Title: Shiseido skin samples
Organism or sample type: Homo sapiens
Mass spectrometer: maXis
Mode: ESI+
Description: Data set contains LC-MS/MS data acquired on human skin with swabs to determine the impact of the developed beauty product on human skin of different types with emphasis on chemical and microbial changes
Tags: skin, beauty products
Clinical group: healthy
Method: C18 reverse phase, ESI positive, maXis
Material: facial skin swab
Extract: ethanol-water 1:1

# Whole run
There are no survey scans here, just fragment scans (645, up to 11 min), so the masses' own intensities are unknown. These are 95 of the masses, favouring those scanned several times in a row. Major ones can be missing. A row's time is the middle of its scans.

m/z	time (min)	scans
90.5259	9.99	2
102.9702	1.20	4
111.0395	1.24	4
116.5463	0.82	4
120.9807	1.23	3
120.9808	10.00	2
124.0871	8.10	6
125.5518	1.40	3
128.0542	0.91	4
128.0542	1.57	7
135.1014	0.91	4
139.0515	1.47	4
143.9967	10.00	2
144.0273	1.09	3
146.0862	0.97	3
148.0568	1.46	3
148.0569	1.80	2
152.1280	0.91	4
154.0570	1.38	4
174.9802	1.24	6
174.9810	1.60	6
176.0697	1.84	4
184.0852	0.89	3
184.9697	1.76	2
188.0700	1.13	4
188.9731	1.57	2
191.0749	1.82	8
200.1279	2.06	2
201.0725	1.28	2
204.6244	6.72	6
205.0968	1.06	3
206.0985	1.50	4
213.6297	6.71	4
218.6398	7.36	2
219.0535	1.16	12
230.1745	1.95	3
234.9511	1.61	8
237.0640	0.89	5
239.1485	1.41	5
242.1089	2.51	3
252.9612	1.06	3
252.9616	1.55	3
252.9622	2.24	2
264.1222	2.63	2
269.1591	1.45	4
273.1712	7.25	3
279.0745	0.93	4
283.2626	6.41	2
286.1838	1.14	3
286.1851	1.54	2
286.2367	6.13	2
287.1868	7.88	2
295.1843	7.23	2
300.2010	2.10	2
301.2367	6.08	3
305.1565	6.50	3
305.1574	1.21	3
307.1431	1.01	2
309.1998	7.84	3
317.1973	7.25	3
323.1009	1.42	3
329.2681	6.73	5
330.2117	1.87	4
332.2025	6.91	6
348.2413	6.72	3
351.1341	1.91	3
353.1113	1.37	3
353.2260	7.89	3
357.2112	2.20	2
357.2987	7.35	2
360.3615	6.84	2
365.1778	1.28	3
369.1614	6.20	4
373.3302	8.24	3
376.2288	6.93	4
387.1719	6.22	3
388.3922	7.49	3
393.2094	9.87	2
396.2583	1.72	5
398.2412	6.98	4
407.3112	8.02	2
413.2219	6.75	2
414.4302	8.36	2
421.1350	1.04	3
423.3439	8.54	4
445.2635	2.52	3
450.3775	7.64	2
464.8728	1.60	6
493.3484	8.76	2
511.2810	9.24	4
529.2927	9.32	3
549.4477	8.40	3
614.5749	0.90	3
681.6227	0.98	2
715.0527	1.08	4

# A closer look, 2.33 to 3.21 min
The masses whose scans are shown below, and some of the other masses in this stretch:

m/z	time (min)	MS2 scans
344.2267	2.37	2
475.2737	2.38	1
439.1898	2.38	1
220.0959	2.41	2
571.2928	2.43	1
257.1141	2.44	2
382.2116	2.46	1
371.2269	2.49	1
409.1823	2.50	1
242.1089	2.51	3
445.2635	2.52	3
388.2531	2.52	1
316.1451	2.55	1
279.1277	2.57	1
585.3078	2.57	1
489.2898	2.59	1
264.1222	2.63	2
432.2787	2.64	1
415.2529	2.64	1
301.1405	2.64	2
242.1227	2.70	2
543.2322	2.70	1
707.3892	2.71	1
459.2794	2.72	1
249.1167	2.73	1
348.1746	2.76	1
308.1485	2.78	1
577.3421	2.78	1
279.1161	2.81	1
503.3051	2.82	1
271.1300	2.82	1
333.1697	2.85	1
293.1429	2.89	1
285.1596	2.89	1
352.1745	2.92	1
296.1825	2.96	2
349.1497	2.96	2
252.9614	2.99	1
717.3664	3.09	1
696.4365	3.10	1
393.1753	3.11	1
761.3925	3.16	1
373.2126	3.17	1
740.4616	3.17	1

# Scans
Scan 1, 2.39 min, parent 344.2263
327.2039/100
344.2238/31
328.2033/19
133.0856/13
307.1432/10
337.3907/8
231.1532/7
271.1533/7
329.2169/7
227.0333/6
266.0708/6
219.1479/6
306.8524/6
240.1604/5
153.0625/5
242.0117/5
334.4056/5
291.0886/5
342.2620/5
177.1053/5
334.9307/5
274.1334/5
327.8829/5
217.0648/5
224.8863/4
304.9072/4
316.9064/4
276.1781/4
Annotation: heptaethylene glycol, OCCOCCOCCOCCOCCOCCOCCO; C14H30O8, [M+NH4]+. No standard was run. Likely class: Organooxygen compounds. This scan alone may not settle the call.
Chance of each structure for C14H30O8 [M+NH4]+: heptaethylene glycol, OCCOCCOCCOCCOCCOCCOCCO: 0.91; other: 0.09

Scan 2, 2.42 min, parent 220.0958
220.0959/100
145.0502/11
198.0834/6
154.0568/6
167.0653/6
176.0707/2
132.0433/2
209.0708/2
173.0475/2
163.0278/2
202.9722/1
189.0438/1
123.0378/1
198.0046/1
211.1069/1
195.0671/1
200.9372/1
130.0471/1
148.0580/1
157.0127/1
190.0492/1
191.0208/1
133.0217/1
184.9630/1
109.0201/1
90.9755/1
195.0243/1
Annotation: Best ion formula, uncertain: C12H14NO3+. This scan alone may not settle the call.

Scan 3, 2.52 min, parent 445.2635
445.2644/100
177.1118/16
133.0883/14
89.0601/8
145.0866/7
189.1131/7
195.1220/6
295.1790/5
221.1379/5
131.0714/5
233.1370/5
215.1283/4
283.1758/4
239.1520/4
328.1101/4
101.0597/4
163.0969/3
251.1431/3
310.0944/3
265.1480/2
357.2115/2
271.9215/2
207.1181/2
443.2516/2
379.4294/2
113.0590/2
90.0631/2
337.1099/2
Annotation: C19H41O11+; most likely C19H40O11 as [M+H]+. No structure assigned.

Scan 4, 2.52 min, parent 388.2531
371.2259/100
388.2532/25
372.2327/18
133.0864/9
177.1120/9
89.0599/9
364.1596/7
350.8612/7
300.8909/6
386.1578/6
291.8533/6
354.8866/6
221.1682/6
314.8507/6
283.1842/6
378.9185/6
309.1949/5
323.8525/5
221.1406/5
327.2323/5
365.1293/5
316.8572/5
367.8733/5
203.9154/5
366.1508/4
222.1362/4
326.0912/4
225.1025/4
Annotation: Neutral losses: NH3 to 371.2259. Best ion formula, uncertain: C16H38NO9+. Another ion of the same compound would help confirm this.

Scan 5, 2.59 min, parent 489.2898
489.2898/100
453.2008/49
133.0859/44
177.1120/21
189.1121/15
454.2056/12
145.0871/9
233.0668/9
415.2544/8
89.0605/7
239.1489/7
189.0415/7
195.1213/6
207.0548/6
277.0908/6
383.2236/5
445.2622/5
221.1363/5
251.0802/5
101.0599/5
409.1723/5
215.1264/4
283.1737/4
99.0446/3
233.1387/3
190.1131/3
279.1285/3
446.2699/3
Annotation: C21H45O12+; most likely C21H44O12 as [M+H]+. No structure assigned. This scan alone may not settle the call.

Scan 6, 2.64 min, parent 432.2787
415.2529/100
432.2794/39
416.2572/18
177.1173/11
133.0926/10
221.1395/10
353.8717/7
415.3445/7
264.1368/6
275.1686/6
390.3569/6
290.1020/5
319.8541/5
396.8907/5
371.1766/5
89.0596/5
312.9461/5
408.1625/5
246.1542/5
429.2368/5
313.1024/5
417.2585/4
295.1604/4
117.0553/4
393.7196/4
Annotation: Neutral losses: NH3 to 415.2529. Best ion formula, uncertain: C18H42NO10+. Another ion of the same compound would help confirm this.

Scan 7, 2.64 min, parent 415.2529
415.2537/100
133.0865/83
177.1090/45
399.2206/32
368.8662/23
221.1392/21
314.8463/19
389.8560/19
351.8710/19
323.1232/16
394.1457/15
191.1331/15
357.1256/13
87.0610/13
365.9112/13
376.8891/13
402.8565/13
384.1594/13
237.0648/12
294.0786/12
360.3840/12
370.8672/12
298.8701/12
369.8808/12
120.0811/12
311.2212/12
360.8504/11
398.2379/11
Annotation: Formula: undetermined. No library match.

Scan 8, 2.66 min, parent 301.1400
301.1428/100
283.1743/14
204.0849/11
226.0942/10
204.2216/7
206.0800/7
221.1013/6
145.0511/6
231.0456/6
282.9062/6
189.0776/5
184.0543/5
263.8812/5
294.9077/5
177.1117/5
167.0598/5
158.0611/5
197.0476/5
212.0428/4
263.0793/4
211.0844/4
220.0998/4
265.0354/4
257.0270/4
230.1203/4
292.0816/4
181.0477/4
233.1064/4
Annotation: Best ion formula, uncertain: C16H22NaO4+. Another ion of the same compound would help confirm this.

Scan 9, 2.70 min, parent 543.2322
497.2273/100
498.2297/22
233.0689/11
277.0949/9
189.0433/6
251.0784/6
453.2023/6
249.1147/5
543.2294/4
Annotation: Neutral losses: CH2O2 to 497.2273. Candidate ion formulas, none certain: C28H35N2O9+ 0.34. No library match.

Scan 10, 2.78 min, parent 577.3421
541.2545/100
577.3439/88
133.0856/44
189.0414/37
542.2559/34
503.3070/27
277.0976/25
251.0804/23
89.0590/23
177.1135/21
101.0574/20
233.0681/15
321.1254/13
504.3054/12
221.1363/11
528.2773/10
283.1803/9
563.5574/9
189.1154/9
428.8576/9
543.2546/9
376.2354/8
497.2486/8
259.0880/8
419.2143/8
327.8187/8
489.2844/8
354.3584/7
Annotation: Best ion formula, uncertain: C25H53O14+. This scan alone may not settle the call.

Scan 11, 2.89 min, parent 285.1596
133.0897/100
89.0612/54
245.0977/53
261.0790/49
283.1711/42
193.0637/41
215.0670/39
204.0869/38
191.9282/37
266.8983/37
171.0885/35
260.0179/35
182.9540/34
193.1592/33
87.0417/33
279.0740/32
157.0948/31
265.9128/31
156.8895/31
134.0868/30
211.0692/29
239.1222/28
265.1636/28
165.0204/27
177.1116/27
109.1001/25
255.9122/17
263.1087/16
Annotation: Ion formula C17H21N2O2+; adduct and structure open. This scan alone may not settle the call. Much of the strong signal is not assigned to this ion.

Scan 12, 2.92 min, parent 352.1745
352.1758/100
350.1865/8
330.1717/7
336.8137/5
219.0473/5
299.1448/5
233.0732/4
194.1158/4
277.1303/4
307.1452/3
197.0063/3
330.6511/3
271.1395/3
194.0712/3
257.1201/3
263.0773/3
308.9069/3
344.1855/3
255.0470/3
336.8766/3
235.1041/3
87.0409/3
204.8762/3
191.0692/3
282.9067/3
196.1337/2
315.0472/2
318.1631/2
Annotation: Best ion formula, uncertain: C16H27NNaO6+.

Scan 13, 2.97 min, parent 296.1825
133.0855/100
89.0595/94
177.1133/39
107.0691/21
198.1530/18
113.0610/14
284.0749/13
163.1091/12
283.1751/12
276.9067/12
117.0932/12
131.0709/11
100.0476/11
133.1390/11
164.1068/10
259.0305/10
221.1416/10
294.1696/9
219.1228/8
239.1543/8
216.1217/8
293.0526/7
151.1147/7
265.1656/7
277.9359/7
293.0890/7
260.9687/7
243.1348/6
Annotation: Best ion formula, uncertain: C16H26NO4+. This scan alone may not settle the call.

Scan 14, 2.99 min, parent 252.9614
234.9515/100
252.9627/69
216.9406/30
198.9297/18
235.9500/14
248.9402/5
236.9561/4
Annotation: Likely inorganic or metal-containing ion.

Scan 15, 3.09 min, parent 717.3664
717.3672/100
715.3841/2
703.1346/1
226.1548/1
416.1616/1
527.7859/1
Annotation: Best ion formula, uncertain: C30H62KO16+. Another ion of the same compound would help confirm this.

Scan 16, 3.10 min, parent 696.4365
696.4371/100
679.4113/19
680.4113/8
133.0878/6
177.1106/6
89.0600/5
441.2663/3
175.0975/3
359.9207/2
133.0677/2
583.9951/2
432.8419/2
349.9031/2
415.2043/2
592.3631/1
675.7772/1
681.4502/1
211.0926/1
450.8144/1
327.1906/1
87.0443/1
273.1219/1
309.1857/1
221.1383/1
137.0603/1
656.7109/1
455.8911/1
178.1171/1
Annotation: Neutral losses: NH3 to 679.4113. Best ion formula, uncertain: C30H66NO16+.

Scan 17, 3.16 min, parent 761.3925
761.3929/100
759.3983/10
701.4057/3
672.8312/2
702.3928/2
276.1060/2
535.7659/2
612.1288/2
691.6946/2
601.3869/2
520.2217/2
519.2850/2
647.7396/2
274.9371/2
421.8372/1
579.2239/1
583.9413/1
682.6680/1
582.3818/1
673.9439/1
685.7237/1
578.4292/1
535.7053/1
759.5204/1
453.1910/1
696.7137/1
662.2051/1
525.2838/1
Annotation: Best ion formula, uncertain: C32H66KO17+. Another ion of the same compound would help confirm this.

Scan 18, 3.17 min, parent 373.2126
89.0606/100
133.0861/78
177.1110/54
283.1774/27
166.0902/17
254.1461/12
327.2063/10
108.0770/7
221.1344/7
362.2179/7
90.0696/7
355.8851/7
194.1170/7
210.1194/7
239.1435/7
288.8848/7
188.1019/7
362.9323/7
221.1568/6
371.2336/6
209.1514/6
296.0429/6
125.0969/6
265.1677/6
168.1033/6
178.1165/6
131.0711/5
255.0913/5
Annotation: Neutral losses: CH2O2 to 327.2063. Low-mass fragments fit 89.0606 C4H9O2+. Formula: undetermined. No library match.

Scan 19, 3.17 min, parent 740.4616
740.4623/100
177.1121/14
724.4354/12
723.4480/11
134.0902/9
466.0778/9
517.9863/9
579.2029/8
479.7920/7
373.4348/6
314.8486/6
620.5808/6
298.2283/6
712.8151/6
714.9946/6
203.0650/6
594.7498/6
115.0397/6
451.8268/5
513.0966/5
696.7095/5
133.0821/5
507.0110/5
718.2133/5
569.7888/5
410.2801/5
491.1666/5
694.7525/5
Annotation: Best ion formula, uncertain: C32H70NO17+. This scan alone may not settle the call.

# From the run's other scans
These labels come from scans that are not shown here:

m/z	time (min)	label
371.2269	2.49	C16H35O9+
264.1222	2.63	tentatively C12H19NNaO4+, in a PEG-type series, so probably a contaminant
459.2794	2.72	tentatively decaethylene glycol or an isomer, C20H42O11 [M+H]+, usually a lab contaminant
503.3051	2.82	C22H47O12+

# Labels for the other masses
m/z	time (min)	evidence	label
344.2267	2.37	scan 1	likely heptaethylene glycol, C14H30O8 [M+NH4]+, usually a lab contaminant
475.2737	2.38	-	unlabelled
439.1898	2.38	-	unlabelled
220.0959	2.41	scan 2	tentatively C12H14NO3+, in a PEG-type series, so probably a contaminant
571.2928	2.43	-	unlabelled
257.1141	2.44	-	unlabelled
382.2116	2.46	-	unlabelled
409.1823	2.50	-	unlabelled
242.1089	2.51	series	likely a PEG-type polymer or detergent, one of a series 44.026 Da apart in neutral mass
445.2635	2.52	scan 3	probably C19H40O11 [M+H]+, in a PEG-type series, so probably a contaminant
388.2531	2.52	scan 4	tentatively C16H38NO9+
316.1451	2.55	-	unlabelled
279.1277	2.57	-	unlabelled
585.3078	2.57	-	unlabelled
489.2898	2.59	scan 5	probably C21H44O12 [M+H]+, in a PEG-type series, so probably a contaminant
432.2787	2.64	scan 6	tentatively C18H42NO10+
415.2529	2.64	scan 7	unlabelled
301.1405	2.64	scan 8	tentatively C16H22NaO4+
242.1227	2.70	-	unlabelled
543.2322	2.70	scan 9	unlabelled
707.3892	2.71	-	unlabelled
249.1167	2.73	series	likely a PEG-type polymer or detergent, one of a series 44.026 Da apart in neutral mass
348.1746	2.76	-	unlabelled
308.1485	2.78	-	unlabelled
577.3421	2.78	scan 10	tentatively C25H53O14+
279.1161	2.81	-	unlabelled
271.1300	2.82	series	likely a PEG-type polymer or detergent, one of a series 44.026 Da apart in neutral mass
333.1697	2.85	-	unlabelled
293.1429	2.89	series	likely a PEG-type polymer or detergent, one of a series 44.026 Da apart in neutral mass
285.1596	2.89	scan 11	probably C17H21N2O2+ (the spectrum may be mixed)
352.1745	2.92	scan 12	tentatively C16H27NNaO6+
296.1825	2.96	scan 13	tentatively C16H26NO4+
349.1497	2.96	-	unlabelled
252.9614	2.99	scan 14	probably an inorganic or metal-containing ion
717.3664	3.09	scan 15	tentatively C30H62KO16+
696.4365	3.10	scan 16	tentatively C30H66NO16+
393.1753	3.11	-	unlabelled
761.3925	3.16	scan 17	tentatively C32H66KO17+
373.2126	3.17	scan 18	unlabelled
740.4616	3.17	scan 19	tentatively C32H70NO17+